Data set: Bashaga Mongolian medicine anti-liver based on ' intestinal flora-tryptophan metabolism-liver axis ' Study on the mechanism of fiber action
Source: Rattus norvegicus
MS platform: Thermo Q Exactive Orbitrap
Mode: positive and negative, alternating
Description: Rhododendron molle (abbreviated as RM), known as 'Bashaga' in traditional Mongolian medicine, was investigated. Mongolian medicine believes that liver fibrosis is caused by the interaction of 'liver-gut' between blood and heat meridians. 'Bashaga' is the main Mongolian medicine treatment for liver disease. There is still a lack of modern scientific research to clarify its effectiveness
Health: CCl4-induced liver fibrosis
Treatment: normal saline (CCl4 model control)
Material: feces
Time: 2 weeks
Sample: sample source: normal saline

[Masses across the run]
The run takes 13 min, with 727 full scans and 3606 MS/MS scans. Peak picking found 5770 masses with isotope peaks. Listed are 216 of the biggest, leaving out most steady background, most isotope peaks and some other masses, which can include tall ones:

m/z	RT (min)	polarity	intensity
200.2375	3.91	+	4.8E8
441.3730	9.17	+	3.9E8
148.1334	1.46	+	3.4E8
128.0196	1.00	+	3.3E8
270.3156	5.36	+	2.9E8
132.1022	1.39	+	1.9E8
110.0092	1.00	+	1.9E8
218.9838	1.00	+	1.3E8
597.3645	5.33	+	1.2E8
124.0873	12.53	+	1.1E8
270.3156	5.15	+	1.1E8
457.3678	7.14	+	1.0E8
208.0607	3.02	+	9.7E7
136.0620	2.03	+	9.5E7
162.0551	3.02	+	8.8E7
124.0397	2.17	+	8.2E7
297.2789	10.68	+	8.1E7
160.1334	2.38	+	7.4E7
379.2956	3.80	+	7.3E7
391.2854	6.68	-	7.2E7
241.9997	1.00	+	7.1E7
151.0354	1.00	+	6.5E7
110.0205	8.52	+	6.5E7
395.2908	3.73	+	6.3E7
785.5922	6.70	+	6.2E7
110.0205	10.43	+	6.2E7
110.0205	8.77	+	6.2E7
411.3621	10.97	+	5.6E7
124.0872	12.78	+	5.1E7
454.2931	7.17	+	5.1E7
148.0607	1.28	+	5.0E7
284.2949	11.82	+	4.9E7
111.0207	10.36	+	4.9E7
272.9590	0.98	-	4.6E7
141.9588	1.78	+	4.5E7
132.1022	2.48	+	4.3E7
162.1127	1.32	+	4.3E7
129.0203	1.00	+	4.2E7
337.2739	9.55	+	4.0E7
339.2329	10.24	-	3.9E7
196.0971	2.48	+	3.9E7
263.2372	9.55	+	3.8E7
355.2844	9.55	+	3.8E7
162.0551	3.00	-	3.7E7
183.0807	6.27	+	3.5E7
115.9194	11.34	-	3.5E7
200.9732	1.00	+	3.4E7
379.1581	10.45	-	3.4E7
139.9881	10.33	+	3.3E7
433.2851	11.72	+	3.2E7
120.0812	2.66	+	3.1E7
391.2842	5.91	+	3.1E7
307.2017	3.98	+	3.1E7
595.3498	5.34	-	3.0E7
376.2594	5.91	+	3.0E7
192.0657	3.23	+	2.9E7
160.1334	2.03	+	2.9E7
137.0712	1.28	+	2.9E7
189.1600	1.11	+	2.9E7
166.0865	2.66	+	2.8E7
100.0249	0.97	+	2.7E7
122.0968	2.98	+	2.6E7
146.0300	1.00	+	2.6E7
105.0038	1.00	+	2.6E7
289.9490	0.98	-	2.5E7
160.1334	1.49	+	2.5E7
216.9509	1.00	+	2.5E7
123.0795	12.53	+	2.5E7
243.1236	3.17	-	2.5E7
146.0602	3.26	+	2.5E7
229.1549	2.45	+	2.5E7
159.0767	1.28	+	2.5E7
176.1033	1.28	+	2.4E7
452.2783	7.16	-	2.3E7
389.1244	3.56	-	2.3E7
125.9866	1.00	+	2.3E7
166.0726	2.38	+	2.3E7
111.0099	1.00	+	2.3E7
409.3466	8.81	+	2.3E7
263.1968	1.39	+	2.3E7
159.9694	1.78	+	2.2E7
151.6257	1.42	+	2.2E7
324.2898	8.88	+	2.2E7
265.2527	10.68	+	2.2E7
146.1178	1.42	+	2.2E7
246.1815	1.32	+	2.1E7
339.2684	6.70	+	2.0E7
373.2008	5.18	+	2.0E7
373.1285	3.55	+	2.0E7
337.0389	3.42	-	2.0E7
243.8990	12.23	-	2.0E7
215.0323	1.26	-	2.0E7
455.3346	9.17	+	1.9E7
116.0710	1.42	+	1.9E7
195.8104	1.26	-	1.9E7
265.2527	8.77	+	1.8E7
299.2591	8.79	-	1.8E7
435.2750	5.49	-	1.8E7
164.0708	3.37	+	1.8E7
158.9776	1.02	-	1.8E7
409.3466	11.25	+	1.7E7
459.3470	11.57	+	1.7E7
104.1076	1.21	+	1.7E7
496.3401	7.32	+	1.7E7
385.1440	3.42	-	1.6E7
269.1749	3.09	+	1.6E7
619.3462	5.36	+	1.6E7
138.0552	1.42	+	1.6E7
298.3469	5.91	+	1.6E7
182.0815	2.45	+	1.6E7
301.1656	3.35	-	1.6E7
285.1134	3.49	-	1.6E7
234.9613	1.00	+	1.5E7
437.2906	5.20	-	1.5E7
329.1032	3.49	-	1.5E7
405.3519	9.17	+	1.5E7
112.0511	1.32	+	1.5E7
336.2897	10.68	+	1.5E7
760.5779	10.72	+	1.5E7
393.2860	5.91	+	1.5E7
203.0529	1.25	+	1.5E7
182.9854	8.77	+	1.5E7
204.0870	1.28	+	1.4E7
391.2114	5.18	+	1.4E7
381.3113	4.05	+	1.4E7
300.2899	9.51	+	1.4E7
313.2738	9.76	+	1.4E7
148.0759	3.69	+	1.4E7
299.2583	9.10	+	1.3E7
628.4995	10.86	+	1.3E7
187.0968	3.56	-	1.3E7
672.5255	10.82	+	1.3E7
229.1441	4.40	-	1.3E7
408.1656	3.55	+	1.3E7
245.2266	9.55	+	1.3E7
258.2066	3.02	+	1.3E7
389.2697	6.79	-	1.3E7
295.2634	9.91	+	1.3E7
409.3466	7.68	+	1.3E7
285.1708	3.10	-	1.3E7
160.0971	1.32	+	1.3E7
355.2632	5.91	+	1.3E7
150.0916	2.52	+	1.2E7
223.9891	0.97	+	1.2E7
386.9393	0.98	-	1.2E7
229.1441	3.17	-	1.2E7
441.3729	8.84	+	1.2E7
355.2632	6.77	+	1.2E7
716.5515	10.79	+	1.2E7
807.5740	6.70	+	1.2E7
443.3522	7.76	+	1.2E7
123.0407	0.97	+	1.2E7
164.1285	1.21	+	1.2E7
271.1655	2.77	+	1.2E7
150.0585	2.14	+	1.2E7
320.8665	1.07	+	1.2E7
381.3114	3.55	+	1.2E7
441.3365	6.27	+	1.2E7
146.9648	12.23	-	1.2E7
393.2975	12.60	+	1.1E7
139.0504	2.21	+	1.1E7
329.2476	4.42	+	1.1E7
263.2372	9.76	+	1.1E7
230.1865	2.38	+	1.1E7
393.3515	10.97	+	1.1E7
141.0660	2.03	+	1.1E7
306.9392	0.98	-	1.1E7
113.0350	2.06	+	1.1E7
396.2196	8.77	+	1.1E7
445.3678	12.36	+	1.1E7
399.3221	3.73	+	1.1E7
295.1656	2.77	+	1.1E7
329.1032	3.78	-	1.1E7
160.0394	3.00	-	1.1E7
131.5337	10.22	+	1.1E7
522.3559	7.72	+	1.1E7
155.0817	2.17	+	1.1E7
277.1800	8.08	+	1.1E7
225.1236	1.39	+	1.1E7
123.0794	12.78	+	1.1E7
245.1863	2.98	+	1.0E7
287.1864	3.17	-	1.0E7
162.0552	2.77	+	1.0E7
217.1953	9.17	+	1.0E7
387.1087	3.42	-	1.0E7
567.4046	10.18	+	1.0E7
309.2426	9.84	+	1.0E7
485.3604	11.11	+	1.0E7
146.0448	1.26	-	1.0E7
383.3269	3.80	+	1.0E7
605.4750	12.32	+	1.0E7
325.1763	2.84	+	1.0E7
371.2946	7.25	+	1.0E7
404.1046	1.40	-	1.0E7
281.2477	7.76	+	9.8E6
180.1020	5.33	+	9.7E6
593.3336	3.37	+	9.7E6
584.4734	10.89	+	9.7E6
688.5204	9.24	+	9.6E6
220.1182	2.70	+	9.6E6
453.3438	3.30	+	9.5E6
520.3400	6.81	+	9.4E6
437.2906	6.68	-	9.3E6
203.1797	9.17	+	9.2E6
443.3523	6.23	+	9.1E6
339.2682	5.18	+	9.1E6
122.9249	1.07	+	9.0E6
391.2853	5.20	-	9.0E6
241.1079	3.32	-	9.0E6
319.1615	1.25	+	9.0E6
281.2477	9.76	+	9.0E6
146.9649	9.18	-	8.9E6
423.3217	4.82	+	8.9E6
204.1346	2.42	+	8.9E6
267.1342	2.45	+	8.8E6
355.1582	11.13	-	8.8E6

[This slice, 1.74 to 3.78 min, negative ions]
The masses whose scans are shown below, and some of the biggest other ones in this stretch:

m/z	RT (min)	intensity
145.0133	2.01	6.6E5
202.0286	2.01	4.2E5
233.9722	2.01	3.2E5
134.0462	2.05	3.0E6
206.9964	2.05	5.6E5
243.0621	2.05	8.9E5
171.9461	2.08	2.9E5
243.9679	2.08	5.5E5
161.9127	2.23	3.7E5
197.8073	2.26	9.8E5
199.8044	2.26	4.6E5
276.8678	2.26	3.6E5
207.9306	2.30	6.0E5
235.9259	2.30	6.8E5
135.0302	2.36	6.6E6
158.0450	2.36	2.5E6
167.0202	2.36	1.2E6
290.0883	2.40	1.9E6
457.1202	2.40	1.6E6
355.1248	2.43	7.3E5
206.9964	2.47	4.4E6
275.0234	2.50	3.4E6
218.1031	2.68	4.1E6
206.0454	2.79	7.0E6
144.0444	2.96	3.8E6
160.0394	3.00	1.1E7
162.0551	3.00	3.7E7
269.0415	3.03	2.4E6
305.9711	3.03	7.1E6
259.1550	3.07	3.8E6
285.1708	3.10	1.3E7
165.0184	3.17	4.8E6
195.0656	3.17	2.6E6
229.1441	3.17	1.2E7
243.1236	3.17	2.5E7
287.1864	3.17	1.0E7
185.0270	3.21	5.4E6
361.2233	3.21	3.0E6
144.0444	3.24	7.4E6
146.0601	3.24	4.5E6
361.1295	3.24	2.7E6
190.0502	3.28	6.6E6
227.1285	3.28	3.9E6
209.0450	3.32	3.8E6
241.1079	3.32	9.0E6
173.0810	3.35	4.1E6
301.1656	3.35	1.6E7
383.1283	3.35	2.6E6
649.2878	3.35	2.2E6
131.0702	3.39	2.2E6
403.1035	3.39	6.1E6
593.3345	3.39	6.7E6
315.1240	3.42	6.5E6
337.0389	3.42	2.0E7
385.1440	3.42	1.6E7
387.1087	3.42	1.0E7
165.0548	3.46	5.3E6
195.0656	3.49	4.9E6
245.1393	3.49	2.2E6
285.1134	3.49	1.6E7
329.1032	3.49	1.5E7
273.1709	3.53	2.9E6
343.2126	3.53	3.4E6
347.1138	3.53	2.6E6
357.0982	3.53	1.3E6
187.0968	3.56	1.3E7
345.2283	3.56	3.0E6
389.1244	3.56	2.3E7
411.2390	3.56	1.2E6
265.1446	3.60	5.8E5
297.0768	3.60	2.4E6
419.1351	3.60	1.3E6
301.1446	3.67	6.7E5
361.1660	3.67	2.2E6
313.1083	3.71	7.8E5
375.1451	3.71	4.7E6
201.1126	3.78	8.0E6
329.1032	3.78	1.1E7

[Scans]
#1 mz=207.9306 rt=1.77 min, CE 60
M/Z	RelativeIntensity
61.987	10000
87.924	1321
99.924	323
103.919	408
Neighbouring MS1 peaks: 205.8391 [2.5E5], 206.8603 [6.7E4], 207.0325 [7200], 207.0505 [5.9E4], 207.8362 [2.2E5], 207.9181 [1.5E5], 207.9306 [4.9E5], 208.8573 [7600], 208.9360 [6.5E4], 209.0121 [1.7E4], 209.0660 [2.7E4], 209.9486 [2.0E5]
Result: Reads as inorganic or metal-containing ion.

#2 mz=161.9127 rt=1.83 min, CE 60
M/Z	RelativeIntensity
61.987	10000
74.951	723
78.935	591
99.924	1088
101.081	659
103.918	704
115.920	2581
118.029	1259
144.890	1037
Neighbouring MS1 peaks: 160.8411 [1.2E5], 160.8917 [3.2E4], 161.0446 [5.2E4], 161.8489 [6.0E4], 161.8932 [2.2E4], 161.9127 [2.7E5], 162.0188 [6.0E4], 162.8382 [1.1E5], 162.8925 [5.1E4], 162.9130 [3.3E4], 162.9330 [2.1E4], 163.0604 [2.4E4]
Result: Reads as inorganic or metal-containing ion.

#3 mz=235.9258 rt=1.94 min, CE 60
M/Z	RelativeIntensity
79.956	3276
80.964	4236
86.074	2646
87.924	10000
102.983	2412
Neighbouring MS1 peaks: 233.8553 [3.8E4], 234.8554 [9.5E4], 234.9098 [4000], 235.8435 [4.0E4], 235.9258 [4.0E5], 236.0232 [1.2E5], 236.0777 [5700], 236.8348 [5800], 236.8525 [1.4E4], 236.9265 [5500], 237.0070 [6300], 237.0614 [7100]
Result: Reads as inorganic or metal-containing ion.

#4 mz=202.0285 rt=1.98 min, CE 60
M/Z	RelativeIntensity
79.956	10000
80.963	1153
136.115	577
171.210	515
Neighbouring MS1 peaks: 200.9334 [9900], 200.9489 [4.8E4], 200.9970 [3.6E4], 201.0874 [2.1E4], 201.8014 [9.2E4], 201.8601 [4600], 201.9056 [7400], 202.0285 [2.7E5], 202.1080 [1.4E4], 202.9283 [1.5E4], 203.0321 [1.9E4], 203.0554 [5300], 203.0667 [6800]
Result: Reads as inorganic or metal-containing ion.

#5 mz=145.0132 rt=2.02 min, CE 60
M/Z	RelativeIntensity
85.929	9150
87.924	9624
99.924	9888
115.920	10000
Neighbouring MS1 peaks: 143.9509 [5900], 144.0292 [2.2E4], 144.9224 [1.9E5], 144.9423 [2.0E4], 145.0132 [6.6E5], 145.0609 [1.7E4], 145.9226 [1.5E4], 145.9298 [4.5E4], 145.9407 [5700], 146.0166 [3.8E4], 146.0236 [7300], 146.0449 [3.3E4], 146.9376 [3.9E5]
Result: Reads as inorganic or metal-containing ion.

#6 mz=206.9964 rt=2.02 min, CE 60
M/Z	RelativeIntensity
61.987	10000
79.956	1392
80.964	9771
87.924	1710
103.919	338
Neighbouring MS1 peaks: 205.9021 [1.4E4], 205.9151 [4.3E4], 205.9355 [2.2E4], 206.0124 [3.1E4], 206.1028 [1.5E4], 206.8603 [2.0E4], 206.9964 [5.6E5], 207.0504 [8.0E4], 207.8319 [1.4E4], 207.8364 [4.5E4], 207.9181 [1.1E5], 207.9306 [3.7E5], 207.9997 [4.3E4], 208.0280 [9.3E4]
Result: Reads as inorganic or metal-containing ion.

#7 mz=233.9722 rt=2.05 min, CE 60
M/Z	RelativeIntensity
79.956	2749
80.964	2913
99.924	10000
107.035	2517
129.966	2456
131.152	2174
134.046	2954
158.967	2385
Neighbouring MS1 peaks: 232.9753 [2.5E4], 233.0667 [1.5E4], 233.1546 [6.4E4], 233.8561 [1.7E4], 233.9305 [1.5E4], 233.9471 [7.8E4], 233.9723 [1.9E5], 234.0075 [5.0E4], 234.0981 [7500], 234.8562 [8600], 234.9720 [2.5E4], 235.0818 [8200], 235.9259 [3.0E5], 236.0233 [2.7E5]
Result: Reads as inorganic or metal-containing ion. The spectrum may be mixed.

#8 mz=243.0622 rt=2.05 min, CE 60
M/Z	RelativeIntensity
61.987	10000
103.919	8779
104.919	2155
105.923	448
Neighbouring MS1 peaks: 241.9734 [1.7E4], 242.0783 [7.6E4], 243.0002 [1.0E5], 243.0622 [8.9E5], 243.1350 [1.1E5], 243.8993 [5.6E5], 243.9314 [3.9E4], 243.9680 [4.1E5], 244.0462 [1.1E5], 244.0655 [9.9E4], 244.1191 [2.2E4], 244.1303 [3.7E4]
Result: Reads as inorganic or metal-containing ion.

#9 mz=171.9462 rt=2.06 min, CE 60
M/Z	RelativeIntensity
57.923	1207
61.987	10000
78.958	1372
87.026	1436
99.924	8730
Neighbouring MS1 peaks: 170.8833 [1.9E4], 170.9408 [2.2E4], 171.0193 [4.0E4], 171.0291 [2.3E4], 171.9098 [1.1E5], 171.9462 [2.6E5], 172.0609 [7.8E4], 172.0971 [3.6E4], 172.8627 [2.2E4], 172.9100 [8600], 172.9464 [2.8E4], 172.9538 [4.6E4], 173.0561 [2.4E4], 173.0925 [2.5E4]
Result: Reads as inorganic or metal-containing ion.

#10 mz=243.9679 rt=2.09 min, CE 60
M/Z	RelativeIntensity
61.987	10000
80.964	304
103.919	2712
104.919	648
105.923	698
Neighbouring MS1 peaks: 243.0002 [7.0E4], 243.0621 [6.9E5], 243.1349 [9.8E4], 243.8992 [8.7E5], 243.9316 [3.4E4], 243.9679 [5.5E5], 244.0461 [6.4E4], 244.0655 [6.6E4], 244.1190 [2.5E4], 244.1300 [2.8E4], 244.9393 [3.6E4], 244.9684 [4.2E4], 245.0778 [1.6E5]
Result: Reads as inorganic or metal-containing ion. The spectrum may be mixed.

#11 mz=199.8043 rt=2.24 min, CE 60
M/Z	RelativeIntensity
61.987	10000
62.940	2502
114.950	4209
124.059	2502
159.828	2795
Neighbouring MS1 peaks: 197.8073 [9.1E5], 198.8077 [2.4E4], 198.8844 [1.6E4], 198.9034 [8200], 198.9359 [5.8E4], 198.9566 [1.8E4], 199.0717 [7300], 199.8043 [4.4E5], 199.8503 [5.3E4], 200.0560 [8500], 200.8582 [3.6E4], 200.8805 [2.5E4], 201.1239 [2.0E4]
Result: Reads as inorganic or metal-containing ion.

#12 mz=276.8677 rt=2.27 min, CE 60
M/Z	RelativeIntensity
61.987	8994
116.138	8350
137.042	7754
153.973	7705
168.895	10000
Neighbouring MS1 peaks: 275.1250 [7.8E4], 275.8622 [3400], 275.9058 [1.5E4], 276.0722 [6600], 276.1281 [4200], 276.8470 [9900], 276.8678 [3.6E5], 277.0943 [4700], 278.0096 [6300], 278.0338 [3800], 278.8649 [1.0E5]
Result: Reads as inorganic or metal-containing ion.

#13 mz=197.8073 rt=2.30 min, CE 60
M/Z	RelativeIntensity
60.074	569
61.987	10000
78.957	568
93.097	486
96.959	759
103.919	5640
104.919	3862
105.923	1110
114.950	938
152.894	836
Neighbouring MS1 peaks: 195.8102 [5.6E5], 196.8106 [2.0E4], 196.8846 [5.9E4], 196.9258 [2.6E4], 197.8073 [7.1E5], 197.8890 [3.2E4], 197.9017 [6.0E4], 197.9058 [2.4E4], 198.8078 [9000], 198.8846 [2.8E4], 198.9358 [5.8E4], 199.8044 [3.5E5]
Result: Reads as inorganic or metal-containing ion.

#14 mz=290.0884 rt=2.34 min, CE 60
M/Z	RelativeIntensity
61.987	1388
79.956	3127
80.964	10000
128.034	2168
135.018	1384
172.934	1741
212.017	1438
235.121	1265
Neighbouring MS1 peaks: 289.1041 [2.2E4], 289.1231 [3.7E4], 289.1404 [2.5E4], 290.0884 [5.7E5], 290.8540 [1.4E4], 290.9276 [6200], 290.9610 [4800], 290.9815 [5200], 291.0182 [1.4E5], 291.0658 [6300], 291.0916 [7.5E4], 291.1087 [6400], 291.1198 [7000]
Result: Tentative composition C11H16NO8-. This scan alone may not settle the call. Some main peaks are unassigned, so the spectrum may be mixed.

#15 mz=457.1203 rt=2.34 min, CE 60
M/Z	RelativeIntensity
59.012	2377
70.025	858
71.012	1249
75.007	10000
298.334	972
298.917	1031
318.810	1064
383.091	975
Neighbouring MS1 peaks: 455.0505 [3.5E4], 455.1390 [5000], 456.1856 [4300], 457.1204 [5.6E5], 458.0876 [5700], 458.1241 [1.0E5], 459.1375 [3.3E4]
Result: Candidate ion formulas, none certain: C23H23Cl2N4O2- 0.14.

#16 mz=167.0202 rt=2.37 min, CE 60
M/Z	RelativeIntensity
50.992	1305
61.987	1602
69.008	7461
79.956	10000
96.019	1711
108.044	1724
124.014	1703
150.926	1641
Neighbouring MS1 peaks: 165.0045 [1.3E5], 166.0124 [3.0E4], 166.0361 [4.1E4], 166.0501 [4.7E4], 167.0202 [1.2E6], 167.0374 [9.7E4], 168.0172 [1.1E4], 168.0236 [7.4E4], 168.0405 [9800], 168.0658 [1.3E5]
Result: Tentative composition C5H3N4O3-. Some main peaks are unassigned, so the spectrum may be mixed.

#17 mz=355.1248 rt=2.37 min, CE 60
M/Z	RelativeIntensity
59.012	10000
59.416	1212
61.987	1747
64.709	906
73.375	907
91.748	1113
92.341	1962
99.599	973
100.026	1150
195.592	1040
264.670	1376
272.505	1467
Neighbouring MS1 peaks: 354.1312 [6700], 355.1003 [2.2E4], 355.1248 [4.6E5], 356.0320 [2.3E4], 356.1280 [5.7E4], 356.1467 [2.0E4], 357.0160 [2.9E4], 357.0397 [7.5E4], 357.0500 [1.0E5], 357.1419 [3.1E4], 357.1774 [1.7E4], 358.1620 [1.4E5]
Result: Tentative composition C13H23O11-. Some main peaks are unassigned, so the spectrum may be mixed.

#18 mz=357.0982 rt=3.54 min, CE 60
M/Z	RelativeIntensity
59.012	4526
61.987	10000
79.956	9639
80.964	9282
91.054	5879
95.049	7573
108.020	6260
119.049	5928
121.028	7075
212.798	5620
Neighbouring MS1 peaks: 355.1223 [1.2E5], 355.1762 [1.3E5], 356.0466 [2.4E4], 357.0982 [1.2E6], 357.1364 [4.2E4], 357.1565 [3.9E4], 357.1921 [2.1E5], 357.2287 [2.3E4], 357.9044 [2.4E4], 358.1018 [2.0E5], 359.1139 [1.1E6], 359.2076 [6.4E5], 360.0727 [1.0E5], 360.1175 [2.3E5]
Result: Tentative composition C19H17O7-. This scan alone may not settle the call. Some main peaks are unassigned, so the spectrum may be mixed.

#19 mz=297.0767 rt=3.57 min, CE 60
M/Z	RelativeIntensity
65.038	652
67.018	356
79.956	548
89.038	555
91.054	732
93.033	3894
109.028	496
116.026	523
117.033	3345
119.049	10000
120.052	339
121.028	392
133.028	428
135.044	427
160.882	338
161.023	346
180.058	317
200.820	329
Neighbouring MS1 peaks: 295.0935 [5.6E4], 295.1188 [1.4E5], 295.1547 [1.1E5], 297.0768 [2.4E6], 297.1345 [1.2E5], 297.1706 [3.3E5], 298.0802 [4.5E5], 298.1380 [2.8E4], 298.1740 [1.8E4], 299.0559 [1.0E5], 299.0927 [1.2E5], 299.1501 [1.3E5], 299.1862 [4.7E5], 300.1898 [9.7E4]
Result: Tentative composition C17H13O5-. This ion alone may not settle the call.

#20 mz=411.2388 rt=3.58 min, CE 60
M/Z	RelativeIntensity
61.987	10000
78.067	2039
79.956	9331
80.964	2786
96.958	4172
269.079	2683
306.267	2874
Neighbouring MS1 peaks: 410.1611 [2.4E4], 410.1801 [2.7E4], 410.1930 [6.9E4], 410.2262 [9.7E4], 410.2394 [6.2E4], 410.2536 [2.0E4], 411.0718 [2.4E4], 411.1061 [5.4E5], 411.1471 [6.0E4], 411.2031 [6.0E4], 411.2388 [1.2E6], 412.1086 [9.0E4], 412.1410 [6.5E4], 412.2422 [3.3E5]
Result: Tentative composition C22H35O7-. This scan alone may not settle the call. Some main peaks are unassigned, so the spectrum may be mixed.

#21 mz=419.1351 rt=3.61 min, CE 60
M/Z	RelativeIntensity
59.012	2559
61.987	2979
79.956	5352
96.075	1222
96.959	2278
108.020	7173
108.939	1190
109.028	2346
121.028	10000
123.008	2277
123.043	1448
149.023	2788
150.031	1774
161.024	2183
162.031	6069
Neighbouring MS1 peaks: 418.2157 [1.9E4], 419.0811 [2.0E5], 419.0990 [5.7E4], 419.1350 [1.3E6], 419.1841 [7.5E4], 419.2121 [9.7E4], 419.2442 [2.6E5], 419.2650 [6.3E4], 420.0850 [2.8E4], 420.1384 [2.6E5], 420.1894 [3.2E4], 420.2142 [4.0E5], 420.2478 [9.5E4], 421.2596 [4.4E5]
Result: Fragments with one fitting formula: 162.031 C7H4N3O2-, 150.031 C6H4N3O2-, 108.020 C4H2N3O-.

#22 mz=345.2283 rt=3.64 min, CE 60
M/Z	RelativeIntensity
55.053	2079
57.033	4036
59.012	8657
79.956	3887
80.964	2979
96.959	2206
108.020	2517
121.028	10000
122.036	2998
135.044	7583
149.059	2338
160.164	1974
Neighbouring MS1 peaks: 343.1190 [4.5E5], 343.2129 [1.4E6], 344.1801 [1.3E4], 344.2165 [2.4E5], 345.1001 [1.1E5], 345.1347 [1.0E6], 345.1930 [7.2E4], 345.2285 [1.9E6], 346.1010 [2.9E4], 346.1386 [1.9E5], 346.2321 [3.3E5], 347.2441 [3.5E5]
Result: Tentative composition C18H33O6-. This scan alone may not settle the call.

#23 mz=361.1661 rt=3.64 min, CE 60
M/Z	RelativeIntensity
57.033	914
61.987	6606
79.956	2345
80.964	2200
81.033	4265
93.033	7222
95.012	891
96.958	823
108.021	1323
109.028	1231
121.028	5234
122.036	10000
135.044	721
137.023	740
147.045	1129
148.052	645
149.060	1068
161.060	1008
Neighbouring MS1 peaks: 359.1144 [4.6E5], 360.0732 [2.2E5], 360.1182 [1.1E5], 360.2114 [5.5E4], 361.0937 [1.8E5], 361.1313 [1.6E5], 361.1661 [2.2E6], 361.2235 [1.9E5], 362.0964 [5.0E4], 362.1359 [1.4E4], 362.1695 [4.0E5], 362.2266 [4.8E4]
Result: Composition C20H25O6-; not identified further.

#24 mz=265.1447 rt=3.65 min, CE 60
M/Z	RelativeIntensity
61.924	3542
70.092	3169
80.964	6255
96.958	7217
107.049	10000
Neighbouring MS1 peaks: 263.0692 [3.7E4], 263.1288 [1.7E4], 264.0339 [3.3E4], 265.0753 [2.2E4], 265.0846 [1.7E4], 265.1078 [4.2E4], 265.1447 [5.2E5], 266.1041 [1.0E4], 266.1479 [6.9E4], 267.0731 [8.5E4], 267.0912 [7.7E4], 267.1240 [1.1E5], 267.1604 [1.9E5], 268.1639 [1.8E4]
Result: Tentative composition C15H21O4-. Some main peaks are unassigned, so the spectrum may be mixed.

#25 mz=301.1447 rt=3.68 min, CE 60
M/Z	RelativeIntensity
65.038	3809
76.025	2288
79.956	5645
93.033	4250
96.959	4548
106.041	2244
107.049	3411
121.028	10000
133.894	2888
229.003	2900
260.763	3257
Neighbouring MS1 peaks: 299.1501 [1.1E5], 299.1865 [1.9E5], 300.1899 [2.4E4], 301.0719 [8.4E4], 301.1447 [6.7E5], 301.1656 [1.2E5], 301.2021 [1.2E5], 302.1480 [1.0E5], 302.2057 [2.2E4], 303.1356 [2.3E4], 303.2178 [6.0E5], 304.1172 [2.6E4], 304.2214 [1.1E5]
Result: Composition C18H21O4-; not identified further. Some main peaks are unassigned, so the spectrum may be mixed.

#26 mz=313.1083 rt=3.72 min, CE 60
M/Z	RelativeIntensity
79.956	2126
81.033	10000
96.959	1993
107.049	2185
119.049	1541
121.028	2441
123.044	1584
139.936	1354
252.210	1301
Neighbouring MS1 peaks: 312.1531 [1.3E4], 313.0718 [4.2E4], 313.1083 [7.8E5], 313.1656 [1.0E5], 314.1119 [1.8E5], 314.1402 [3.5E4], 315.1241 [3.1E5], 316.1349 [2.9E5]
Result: Composition C18H17O5-; not identified further. Some main peaks are unassigned, so the spectrum may be mixed.

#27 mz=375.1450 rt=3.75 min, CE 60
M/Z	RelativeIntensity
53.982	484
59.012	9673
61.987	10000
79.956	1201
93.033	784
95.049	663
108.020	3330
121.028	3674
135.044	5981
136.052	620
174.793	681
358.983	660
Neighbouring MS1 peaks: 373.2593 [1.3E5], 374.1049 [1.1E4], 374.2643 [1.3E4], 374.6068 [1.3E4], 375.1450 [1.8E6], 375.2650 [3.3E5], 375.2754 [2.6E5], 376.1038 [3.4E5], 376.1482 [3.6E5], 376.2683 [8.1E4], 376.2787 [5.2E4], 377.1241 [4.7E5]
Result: Tentative composition C20H23O7-. This scan alone may not settle the call.

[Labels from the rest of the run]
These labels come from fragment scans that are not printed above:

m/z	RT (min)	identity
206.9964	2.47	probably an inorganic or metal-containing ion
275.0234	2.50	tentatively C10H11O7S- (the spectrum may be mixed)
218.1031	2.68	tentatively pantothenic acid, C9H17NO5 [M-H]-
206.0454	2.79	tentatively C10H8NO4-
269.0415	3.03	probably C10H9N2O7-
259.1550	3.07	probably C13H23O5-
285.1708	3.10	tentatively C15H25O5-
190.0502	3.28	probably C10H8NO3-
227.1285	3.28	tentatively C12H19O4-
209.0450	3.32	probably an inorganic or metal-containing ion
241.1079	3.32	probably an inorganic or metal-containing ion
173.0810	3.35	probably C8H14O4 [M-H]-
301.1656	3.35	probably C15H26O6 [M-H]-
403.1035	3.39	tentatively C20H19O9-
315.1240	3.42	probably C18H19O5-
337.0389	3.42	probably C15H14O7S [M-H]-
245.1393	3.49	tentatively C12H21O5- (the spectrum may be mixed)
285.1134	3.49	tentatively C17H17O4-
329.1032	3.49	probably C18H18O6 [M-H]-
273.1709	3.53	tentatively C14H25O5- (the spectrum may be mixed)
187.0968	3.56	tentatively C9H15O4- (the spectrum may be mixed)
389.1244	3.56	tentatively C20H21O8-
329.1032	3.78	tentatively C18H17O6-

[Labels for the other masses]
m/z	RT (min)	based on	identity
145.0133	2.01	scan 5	probably an inorganic or metal-containing ion
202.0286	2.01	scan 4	probably an inorganic or metal-containing ion
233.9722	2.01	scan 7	probably an inorganic or metal-containing ion
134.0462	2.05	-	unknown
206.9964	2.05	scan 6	probably an inorganic or metal-containing ion
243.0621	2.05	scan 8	probably an inorganic or metal-containing ion
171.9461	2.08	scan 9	probably an inorganic or metal-containing ion
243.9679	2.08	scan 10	probably an inorganic or metal-containing ion
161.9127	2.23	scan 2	probably an inorganic or metal-containing ion
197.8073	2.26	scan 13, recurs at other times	probably an inorganic or metal-containing ion (perhaps background, or a peak's tail)
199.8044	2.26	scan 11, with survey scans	probably an isotope peak of 197.8073
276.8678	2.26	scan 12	probably an inorganic or metal-containing ion
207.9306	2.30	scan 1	probably an inorganic or metal-containing ion
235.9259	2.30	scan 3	probably an inorganic or metal-containing ion
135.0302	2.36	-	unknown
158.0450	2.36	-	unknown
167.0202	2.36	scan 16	tentatively C5H3N4O3- (the spectrum may be mixed)
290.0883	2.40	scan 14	tentatively C11H16NO8- (the spectrum may be mixed)
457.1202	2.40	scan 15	unknown
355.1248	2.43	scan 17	tentatively C13H23O11- (the spectrum may be mixed)
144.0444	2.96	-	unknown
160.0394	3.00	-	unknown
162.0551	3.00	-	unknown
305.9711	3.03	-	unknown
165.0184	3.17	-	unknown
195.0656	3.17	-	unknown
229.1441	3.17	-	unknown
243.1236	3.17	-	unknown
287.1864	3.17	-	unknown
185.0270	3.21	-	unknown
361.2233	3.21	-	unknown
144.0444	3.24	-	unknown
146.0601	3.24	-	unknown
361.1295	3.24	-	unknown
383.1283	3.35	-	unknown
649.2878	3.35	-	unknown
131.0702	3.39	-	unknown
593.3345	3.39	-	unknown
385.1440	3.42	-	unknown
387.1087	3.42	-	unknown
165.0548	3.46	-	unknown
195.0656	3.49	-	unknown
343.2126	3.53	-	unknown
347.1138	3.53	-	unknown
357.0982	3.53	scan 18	tentatively C19H17O7- (the spectrum may be mixed)
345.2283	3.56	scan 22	tentatively C18H33O6-
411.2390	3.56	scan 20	tentatively C22H35O7- (the spectrum may be mixed)
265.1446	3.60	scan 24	tentatively C15H21O4- (the spectrum may be mixed)
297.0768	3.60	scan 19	tentatively C17H13O5-
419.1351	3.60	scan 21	unknown
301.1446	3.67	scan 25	probably C18H21O4- (the spectrum may be mixed)
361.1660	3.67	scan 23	probably C20H25O6-
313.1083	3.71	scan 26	probably C18H17O5- (the spectrum may be mixed)
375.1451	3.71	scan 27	tentatively C20H23O7-
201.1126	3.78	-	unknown